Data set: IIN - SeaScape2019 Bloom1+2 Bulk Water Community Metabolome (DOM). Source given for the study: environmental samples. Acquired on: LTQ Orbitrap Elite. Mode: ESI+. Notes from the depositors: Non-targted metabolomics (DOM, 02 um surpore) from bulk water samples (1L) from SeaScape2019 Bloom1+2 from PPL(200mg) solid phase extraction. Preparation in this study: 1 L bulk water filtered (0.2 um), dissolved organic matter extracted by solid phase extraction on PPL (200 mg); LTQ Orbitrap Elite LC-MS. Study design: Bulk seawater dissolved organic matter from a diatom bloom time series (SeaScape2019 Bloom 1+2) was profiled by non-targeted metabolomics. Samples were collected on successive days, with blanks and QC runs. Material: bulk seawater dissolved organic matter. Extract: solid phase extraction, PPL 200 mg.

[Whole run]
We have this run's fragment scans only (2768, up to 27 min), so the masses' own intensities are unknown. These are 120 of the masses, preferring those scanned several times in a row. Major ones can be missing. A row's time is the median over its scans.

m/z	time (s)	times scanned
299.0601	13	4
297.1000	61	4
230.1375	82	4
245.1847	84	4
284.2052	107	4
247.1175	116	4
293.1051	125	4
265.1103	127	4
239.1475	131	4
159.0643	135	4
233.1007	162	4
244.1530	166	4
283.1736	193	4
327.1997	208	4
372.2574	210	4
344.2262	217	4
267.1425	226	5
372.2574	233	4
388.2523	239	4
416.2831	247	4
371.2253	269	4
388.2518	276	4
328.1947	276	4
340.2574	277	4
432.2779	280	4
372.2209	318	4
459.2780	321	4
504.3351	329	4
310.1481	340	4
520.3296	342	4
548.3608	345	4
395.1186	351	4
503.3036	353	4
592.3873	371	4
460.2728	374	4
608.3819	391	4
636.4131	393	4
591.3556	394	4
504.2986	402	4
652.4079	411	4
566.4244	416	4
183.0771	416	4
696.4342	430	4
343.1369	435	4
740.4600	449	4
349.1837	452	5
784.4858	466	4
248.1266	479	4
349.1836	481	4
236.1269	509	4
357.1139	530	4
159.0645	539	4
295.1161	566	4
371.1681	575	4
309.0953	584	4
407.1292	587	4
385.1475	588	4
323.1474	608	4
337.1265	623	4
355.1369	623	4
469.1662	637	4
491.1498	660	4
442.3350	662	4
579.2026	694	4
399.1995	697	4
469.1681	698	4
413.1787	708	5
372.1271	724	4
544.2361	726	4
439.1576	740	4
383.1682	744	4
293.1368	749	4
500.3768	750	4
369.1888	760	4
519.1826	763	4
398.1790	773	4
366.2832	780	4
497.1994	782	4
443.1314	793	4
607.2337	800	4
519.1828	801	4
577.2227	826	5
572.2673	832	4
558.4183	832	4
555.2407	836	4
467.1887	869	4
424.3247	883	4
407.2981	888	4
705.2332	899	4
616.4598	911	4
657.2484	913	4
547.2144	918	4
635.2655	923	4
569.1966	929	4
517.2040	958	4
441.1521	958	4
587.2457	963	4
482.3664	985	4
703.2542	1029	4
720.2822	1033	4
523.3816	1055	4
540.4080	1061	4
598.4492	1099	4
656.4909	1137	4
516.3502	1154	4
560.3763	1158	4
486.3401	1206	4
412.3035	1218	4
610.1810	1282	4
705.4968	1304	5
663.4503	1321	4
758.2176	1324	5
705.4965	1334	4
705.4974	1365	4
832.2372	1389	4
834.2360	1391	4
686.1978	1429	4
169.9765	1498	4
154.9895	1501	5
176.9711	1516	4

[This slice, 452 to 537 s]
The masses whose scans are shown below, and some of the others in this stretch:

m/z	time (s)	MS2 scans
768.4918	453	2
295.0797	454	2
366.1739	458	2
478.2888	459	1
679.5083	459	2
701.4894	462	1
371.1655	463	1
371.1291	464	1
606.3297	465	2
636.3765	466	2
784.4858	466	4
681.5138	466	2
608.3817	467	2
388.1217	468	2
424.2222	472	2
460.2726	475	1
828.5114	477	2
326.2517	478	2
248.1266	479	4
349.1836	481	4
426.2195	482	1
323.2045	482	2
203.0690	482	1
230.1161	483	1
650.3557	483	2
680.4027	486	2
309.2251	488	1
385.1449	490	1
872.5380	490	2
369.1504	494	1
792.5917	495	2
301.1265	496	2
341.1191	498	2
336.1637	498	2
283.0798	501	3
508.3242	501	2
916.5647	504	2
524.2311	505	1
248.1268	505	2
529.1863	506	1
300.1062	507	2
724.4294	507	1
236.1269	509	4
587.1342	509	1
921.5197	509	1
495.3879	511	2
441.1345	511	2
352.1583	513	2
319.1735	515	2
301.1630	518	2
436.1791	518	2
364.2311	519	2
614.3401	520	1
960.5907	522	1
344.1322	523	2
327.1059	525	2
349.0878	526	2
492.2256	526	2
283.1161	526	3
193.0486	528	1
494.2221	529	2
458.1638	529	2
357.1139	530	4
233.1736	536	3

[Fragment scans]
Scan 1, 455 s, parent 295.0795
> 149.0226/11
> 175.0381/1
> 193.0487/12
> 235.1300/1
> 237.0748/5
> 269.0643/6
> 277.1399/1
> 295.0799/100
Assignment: Level 4: C14H15O7+.
Fragment ions: 295.0799 = precursor | 269.0643 = C12H13O7+ loss of C2H2 | 237.0748 = C12H13O5+ loss of C2H2O2 | 193.0487 = C10H9O4+ | 175.0381 = C10H7O3+ | 149.0226 = C8H5O3+

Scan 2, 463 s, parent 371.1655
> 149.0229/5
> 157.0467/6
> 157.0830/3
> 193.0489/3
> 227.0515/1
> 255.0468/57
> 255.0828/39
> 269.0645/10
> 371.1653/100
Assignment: C16H28NaO8+; most likely C16H28O8 as [M+Na]+. No structure assigned.
Fragment ions: 371.1653 = precursor | 255.0828 = C10H16NaO6+ | 255.0468 = C9H12NaO7+ | 193.0489 = C10H9O4+ | 157.0830 = C6H14NaO3+ | 157.0467 = C5H10NaO4+ | 149.0229 = C8H5O3+
Structure candidates for C16H28O8 [M+Na]+, most likely first: CCC(CO)(CO)COC(=O)C=CC(=O)OCC(CC)(CO)CO (in silico), p=9% | bis(2,6-dihydroxyhexyl) but-2-enedioate, O=C(C=CC(=O)OCC(O)CCCCO)OCC(O)CCCCO, p=8% | bis(1,3-dimethoxy-2-methylpropan-2-yl) (Z)-but-2-enedioate, COCC(C)(COC)OC(=O)C=CC(=O)OC(C)(COC)COC, p=3% | other, p=80%

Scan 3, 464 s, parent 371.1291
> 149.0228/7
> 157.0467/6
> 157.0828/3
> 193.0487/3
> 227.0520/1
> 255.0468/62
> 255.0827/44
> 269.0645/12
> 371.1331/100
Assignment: Ranked ion formulas (unconfirmed): C15H24NaO9+ 0.74. Top candidate: [M+Na]+ of C15H24O9. If C15H24NaO9+: fragment formulas: 269.0645 C12H13O7+, 255.0827 C10H16NaO6+, 255.0468 C9H12NaO7+, 193.0487 C10H9O4+, 157.0828 C6H14NaO3+, 157.0467 C5H10NaO4+, 149.0228 C8H5O3+. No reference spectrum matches.

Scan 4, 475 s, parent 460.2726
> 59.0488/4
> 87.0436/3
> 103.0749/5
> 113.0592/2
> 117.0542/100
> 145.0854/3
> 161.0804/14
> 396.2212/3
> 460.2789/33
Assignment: C19H42NO11+; most likely C19H38O11 as [M+NH4]+. No structure assigned. Class: Carboxylic acids and derivatives.
Fragment ions: 460.2789 = precursor | 161.0804 = C7H13O4+ | 117.0542 = C5H9O3+ | 103.0749 = C5H11O2+ | 59.0488 = C3H7O+
Structure candidates for C19H38O11 [M+NH4]+, most likely first: COC(=O)COCCOCCOCCOCCOCCOCCOCCOCCO, p=17% | O=C(O)CCOCCOCCOCCOCCOCCOCCOCCOCCO, p=6% | other, p=77%

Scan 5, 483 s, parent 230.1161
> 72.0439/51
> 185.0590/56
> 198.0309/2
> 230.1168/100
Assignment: C14H16NO2+; most likely C14H15NO2 as [M+H]+. No structure assigned. Class: Naphthalenes.
Fragment ions: 230.1168 = precursor | 185.0590 = C12H9O2+ loss of C2H7N | 72.0439 = C3H6NO+
Structure candidates for C14H15NO2 [M+H]+, most likely first: 7-methoxy-N,N-dimethylnaphthalene-2-carboxamide, COc1ccc2ccc(C(=O)N(C)C)cc2c1, p=7% | 6-methoxy-N,N-dimethylnaphthalene-2-carboxamide, COc1ccc2cc(C(=O)N(C)C)ccc2c1, p=3% | 6-hydroxy-N,N,5-trimethylnaphthalene-2-carboxamide, Cc1c(O)ccc2cc(C(=O)N(C)C)ccc12, p=3% | other, p=87%

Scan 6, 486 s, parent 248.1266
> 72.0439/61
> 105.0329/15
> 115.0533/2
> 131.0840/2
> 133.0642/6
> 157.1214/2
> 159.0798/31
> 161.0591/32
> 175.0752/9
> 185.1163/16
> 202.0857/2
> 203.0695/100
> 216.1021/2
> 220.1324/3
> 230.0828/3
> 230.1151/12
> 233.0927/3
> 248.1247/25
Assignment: C14H18NO3+; most likely C14H17NO3 as [M+H]+. No structure assigned.
Fragment ions: 248.1247 = precursor | 203.0695 = C12H11O3+ loss of C2H7N | 175.0752 = C11H11O2+ loss of C3H7NO | 161.0591 = C10H9O2+ loss of C4H9NO | 159.0798 = C11H11O+ loss of C3H7NO2 | 133.0642 = C9H9O+ | 105.0329 = C7H5O+ | 72.0439 = C3H6NO+

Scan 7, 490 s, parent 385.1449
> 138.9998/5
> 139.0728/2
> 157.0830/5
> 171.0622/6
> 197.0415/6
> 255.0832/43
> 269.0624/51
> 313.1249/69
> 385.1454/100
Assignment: C16H26NaO9+; most likely C16H26O9 as [M+Na]+. No structure assigned.
Fragment ions: 385.1454 = precursor | 313.1249 = C13H22NaO7+ loss of C3H4O2 | 269.0624 = C10H14NaO7+ | 255.0832 = C10H16NaO6+ | 197.0415 = C7H10NaO5+ | 171.0622 = C6H12NaO4+ | 157.0830 = C6H14NaO3+ | 138.9998 = C4H4NaO4+

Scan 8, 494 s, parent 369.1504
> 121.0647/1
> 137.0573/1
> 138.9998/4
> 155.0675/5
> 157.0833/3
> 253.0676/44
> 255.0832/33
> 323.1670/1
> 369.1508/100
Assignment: C16H26NaO8+; most likely C16H26O8 as [M+Na]+. No structure assigned.
Fragment ions: 369.1508 = precursor | 255.0832 = C10H16NaO6+ | 253.0676 = C10H14NaO6+ | 157.0833 = C6H14NaO3+ | 155.0675 = C6H12NaO3+ | 138.9998 = C4H4NaO4+

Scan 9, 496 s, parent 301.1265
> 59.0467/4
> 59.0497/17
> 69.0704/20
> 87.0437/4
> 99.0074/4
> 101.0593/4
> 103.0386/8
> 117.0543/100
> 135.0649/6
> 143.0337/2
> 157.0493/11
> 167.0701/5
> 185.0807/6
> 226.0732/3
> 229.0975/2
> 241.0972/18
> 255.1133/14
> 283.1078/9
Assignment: The ion is C14H21O7+.
Fragment ions: 185.0807 = C9H13O4+ | 167.0701 = C9H11O3+ | 157.0493 = C7H9O4+ | 135.0649 = C5H11O4+ | 117.0543 = C5H9O3+ | 103.0386 = C4H7O3+ | 87.0437 = C4H7O2+ | 69.0704 = C5H9+ | 59.0497 = C3H7O+

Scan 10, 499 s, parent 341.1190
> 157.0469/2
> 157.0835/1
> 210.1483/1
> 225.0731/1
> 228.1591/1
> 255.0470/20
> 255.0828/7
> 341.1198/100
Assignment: C14H22NaO8+; most likely C14H22O8 as [M+Na]+. No structure assigned.
Fragment ions: 341.1198 = precursor | 255.0828 = C10H16NaO6+ loss of C4H6O2 | 255.0470 = C9H12NaO7+ loss of C5H10O | 225.0731 = C9H14NaO5+ | 157.0469 = C5H10NaO4+

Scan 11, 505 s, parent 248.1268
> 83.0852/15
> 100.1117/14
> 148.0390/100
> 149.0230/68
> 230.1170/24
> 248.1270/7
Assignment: [M+H]+ of C14H17NO3, probably 2-(cyclohexylcarbamoyl)benzoic acid, O=C(O)c1ccccc1C(=O)NC1CCCCC1. Class: Benzene and substituted derivatives.
Fragment ions: 248.1270 = precursor | 230.1170 = C14H16NO2+ loss of H2O | 149.0230 = C8H5O3+ (piece *C(=O)c1ccccc1C(=O)O) | 148.0390 = C8H6NO2+ | 100.1117 = C6H14N+ (piece *NC1CCCCC1) | 83.0852 = C6H11+ (piece *C1CCCCC1)
Structure candidates for C14H17NO3 [M+H]+, most likely first: 2-(cyclohexylcarbamoyl)benzoic acid, O=C(O)c1ccccc1C(=O)NC1CCCCC1, p=76% | other, p=24%

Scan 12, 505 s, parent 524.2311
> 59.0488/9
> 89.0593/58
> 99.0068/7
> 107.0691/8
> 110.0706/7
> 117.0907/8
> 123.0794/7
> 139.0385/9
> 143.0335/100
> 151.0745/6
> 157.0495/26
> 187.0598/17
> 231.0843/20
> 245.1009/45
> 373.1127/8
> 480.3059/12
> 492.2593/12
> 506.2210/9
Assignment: C22H38NO13+; most likely C22H34O13 as [M+NH4]+. No structure assigned. Class: Carboxylic acids and derivatives. This ion alone may not settle the call.
Fragment ions: 506.2210 = C22H36NO12+ loss of H2O | 245.1009 = C11H17O6+ | 187.0598 = C8H11O5+ | 157.0495 = C7H9O4+ | 151.0745 = C9H11O2+ | 143.0335 = C6H7O4+ | 139.0385 = C7H7O3+ | 123.0794 = C8H11O+ | 117.0907 = C6H13O2+ | 107.0691 = C4H11O3+ | 99.0068 = C4H3O3+ | 89.0593 = C4H9O2+ | 59.0488 = C3H7O+

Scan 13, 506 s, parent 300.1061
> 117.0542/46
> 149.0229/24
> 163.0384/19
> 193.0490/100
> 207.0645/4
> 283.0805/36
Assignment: C13H18NO7+; most likely C13H14O7 as [M+NH4]+. No structure assigned. Class: Benzene and substituted derivatives.
Fragment ions: 283.0805 = C13H15O7+ loss of NH3 | 193.0490 = C10H9O4+ | 163.0384 = C9H7O3+ | 149.0229 = C8H5O3+ | 117.0542 = C5H9O3+

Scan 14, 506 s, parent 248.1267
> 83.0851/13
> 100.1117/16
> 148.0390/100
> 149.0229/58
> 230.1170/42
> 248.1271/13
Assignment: [M+H]+ of C14H17NO3, probably 2-(cyclohexylcarbamoyl)benzoic acid, O=C(O)c1ccccc1C(=O)NC1CCCCC1. Class: Benzene and substituted derivatives.
Fragment ions: 248.1271 = precursor | 230.1170 = C14H16NO2+ loss of H2O | 149.0229 = C8H5O3+ (piece *C(=O)c1ccccc1C(=O)O) | 148.0390 = C8H6NO2+ | 100.1117 = C6H14N+ (piece *NC1CCCCC1) | 83.0851 = C6H11+ (piece *C1CCCCC1)
Structure candidates for C14H17NO3 [M+H]+, most likely first: 2-(cyclohexylcarbamoyl)benzoic acid, O=C(O)c1ccccc1C(=O)NC1CCCCC1, p=76% | other, p=24%

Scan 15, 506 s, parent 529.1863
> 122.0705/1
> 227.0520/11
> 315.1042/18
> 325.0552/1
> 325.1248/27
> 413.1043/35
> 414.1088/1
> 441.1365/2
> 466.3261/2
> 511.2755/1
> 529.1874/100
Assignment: Appears at about the same time as scan 12, and together they fit one molecule, C22H34O13, as [M+NH4]+ there and [M+Na]+ here. The ion is then C22H34NaO13+.
Fragment ions: 529.1874 = precursor | 413.1043 = C16H22NaO11+ | 325.1248 = C14H22NaO7+ | 315.1042 = C12H20NaO8+ | 227.0520 = C8H12NaO6+

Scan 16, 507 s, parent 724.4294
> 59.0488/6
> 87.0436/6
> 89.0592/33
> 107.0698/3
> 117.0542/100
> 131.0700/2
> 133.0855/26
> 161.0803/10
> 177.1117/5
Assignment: C31H66NO17+; most likely C31H62O17 as [M+NH4]+. No structure assigned. Class: Carboxylic acids and derivatives.
Fragment ions: 177.1117 = C8H17O4+ | 161.0803 = C7H13O4+ | 133.0855 = C6H13O3+ | 117.0542 = C5H9O3+ | 89.0592 = C4H9O2+ | 87.0436 = C4H7O2+ | 59.0488 = C3H7O+
Structure candidates for C31H62O17 [M+NH4]+, most likely first: COC(=O)COCCOCCOCCOCCOCCOCCOCCOCCOCCOCCOCCOCCOCCOCCO, p=44% | O=C(O)CCOCCOCCOCCOCCOCCOCCOCCOCCOCCOCCOCCOCCOCCOCCO, p=9% | other, p=47%

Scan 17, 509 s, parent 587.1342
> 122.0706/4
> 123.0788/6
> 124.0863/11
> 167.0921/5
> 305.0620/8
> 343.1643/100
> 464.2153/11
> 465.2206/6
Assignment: By mass alone: 167.0921 C7H11N4O+, 124.0863 C6H10N3+. No formula scored well. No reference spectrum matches.

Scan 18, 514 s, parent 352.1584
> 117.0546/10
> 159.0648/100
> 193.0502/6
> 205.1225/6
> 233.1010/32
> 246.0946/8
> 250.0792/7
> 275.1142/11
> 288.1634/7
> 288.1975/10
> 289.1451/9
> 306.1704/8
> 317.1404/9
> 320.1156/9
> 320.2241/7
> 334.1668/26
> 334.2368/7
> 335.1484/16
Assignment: [M+NH4]+ of C14H22O9; a weak lead is [2-acetyloxy-3-(2,3-diacetyloxypropoxy)propyl] acetate, CC(=O)OCC(COCC(COC(C)=O)OC(C)=O)OC(C)=O or something close to it.
Fragment ions: 233.1010 = C10H17O6+ | 205.1225 = C13H17O2+ | 159.0648 = C7H11O4+ | 117.0546 = C5H9O3+
Structure candidates for C14H22O9 [M+NH4]+, most likely first: [2-acetyloxy-3-(2,3-diacetyloxypropoxy)propyl] acetate, CC(=O)OCC(COCC(COC(C)=O)OC(C)=O)OC(C)=O, p=34% | CC(=O)OCC(COC(C)=O)OC(COC(C)=O)COC(C)=O, p=11% | CC(=O)OCC(COC(C)=O)OCC(COC(C)=O)OC(C)=O, p=7% | other, p=48%

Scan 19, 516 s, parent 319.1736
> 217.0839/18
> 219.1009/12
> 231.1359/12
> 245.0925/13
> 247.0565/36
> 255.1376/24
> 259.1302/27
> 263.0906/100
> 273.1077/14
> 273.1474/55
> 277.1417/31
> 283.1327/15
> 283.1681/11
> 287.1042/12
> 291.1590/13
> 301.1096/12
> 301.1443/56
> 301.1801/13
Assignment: Tentative composition C15H27O7+. This ion alone may not settle the call.

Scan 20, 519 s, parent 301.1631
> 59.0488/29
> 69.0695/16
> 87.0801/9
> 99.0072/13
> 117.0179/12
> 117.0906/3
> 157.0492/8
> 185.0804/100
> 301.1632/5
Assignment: Tentative composition C15H25O6+. A better scan would help confirm this.
Fragment ions: 301.1632 = precursor | 185.0804 = C9H13O4+ | 157.0492 = C7H9O4+ | 117.0179 = C4H5O4+ | 99.0072 = C4H3O3+ | 87.0801 = C5H11O+ | 69.0695 = C5H9+ | 59.0488 = C3H7O+

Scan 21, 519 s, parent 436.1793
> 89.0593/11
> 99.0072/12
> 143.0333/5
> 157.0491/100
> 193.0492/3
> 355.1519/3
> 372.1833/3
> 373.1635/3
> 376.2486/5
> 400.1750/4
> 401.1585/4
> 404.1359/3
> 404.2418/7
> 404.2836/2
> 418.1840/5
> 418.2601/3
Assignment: [M+NH4]+ of C18H26O11; a weak lead is Tegomil, COC(=O)C=CC(=O)OCCOCCOCCOCCOC(=O)C=CC(=O)OC or something close to it. Class: Carboxylic acids and derivatives.
Fragment ions: 157.0491 = C7H9O4+ | 143.0333 = C6H7O4+ | 99.0072 = C4H3O3+ | 89.0593 = C4H9O2+
Structure candidates for C18H26O11 [M+NH4]+, most likely first: Tegomil, COC(=O)C=CC(=O)OCCOCCOCCOCCOC(=O)C=CC(=O)OC, p=34% | CC(O)COC(=O)C=CC(=O)OCCOCCOC(=O)C=CC(=O)OCC(C)O, p=11% | COCCOC(=O)C=CC(=O)OCCOCCOC(=O)C=CC(=O)OCCOC, p=7% | other, p=48%

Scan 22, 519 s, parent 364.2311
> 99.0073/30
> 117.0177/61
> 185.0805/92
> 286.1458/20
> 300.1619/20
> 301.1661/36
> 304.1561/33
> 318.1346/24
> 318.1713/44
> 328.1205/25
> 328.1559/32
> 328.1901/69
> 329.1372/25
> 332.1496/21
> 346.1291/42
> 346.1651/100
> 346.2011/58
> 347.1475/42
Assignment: C17H34NO7+; most likely C17H30O7 as [M+NH4]+. No structure assigned.

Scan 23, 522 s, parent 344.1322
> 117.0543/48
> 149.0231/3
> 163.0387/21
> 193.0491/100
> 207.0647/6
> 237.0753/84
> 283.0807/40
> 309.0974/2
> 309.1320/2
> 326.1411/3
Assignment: C15H22NO8+; most likely C15H18O8 as [M+NH4]+. No structure assigned.
Fragment ions: 283.0807 = C13H15O7+ loss of C2H7NO | 237.0753 = C12H13O5+ | 207.0647 = C11H11O4+ | 193.0491 = C10H9O4+ | 163.0387 = C9H7O3+ | 117.0543 = C5H9O3+

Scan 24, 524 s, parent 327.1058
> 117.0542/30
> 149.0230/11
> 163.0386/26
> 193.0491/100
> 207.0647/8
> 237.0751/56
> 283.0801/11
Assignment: Elutes with scan 23, and together they fit one molecule, C15H18O8, as [M+NH4]+ there and [M+H]+ here. The ion is then C15H19O8+.
Fragment ions: 283.0801 = C13H15O7+ loss of C2H4O | 237.0751 = C12H13O5+ loss of C3H6O3 | 207.0647 = C11H11O4+ | 193.0491 = C10H9O4+ | 163.0386 = C9H7O3+ | 149.0230 = C8H5O3+ | 117.0542 = C5H9O3+

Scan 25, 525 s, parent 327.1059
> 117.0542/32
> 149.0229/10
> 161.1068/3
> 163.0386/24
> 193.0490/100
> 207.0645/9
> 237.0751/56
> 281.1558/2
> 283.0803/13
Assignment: Appears at about the same time as scan 23, and the two masses fit one molecule, C15H18O8, as [M+NH4]+ there and [M+H]+ here. That would make the ion C15H19O8+.
Fragment ions: 283.0803 = C13H15O7+ loss of C2H4O | 237.0751 = C12H13O5+ loss of C3H6O3 | 207.0645 = C11H11O4+ | 193.0490 = C10H9O4+ | 163.0386 = C9H7O3+ | 149.0229 = C8H5O3+ | 117.0542 = C5H9O3+

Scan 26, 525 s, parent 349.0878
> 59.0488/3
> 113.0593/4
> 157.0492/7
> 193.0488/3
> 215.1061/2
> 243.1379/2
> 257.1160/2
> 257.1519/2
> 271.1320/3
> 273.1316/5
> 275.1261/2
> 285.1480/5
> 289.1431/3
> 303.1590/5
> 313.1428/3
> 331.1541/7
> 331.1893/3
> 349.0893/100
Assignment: Appears at about the same time as scan 23, and the two masses fit one molecule, C15H18O8, as [M+NH4]+ there and [M+Na]+ here. That would make the ion C15H18NaO8+.

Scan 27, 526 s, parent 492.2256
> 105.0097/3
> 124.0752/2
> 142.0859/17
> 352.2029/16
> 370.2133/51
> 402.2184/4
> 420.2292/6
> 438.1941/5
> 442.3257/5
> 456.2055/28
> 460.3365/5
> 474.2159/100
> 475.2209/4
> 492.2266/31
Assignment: Mass differences fit H2O to 474.2159, 2 H2O to 456.2055. By mass alone: 142.0859 C7H12NO2+. No formula scored well. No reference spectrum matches.

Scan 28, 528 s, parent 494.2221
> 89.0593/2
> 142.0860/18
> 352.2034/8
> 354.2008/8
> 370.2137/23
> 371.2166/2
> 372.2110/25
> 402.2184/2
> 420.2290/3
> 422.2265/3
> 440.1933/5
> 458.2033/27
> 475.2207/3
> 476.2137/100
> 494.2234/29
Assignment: Mass differences fit H2O to 476.2137. By mass alone: 142.0860 C7H12NO2+. No formula scored well. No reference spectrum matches.

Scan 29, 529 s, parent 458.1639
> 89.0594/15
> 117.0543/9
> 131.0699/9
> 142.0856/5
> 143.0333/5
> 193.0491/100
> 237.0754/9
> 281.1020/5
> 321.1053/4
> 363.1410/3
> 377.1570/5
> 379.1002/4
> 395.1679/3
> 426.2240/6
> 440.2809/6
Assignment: C20H28NO11+; most likely C20H24O11 as [M+NH4]+. No structure assigned.
Fragment ions: 281.1020 = C14H17O6+ | 237.0754 = C12H13O5+ | 193.0491 = C10H9O4+ | 143.0333 = C6H7O4+ | 131.0699 = C6H11O3+ | 117.0543 = C5H9O3+ | 89.0594 = C4H9O2+

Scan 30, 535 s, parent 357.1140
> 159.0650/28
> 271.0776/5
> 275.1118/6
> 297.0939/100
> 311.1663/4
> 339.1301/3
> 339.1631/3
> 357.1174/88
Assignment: Mass differences fit C2H4O2 to 297.0939. By mass alone: 159.0650 C7H11O4+. No formula scored well. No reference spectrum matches.

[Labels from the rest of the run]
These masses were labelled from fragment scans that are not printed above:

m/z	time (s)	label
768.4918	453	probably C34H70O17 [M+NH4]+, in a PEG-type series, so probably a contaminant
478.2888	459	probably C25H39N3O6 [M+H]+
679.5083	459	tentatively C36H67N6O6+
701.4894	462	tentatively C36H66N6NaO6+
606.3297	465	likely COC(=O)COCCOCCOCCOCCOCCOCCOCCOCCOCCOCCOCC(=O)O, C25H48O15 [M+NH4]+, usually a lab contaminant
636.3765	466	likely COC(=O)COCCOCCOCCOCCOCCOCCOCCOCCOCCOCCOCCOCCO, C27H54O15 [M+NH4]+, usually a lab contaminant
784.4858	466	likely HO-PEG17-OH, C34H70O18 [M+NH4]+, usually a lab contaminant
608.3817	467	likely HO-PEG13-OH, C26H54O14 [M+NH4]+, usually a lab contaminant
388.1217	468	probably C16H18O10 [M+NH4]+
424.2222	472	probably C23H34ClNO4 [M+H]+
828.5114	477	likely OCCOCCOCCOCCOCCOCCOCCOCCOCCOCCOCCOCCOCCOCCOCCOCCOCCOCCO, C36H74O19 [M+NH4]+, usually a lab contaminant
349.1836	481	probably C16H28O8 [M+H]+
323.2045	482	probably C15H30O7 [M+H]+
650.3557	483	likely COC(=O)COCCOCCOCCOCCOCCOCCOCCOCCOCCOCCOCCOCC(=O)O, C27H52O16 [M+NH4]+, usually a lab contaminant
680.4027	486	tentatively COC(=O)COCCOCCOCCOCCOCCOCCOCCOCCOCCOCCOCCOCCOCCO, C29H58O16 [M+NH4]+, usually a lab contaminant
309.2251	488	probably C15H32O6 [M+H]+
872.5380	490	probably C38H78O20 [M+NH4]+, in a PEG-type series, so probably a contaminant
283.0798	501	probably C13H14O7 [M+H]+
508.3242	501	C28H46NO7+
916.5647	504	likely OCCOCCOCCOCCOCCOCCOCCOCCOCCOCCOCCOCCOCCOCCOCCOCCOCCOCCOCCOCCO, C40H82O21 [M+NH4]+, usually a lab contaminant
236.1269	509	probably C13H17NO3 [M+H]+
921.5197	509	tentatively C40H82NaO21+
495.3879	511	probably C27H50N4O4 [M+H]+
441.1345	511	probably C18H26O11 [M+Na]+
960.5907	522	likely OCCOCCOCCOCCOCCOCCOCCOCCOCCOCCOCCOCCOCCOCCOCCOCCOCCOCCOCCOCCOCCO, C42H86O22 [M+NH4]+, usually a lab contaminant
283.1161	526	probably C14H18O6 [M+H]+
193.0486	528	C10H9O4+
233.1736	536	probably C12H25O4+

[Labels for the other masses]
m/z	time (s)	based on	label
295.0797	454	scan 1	C14H15O7+
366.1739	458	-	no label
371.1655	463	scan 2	probably C16H28O8 [M+Na]+
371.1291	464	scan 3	no label
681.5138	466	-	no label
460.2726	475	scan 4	probably C19H38O11 [M+NH4]+
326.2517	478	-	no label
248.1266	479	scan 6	probably C14H17NO3 [M+H]+
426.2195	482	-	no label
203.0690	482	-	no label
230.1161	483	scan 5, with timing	probably [M+H-H2O]+ of the molecule that gives 248.1266 (C14H17NO3)
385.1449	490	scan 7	probably C16H26O9 [M+Na]+
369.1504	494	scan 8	probably C16H26O8 [M+Na]+
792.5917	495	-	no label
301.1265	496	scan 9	C14H21O7+
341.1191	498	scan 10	probably C14H22O8 [M+Na]+
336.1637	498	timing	probably [M+NH4]+ of the molecule that gives 341.1191 (C14H22O8)
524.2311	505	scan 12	probably C22H34O13 [M+NH4]+
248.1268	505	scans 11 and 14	likely 2-(cyclohexylcarbamoyl)benzoic acid, C14H17NO3 [M+H]+
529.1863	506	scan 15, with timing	probably [M+Na]+ of the molecule that gives 524.2311 (C22H34O13)
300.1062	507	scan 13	probably C13H14O7 [M+NH4]+
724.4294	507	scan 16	probably C31H62O17 [M+NH4]+, in a PEG-type series, so probably a contaminant
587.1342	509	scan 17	no label
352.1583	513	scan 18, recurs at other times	tentatively [2-acetyloxy-3-(2,3-diacetyloxypropoxy)propyl] acetate or an isomer, C14H22O9 [M+NH4]+ (perhaps background, or a peak's tail)
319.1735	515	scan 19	tentatively C15H27O7+
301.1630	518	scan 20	tentatively C15H25O6+
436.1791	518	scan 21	tentatively Tegomil or an isomer, C18H26O11 [M+NH4]+, usually a lab contaminant
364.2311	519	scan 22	probably C17H30O7 [M+NH4]+
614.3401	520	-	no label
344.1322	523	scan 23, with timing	probably [M+NH4]+ of the molecule that gives 327.1059 (C15H18O8)
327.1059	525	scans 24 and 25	probably C15H18O8 [M+H]+
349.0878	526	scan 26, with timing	probably [M+Na]+ of the molecule that gives 327.1059 (C15H18O8)
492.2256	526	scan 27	no label
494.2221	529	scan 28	no label
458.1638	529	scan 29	probably C20H24O11 [M+NH4]+
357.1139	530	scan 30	no label

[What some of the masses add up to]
- At 479 s, 2 masses probably come from one molecule, C14H17NO3: 248.1266 [M+H]+ and 230.1161 [M+H-H2O]+.
- At 498 s, 2 masses probably come from one molecule, C14H22O8: 341.1191 [M+Na]+ and 336.1637 [M+NH4]+.
- At 505 s, 2 masses probably come from one molecule, C22H34O13: 524.2311 [M+NH4]+ and 529.1863 [M+Na]+.
- At 525 s, 3 masses probably come from one molecule, C15H18O8: 327.1059 [M+H]+, 349.0878 [M+Na]+ and 344.1322 [M+NH4]+.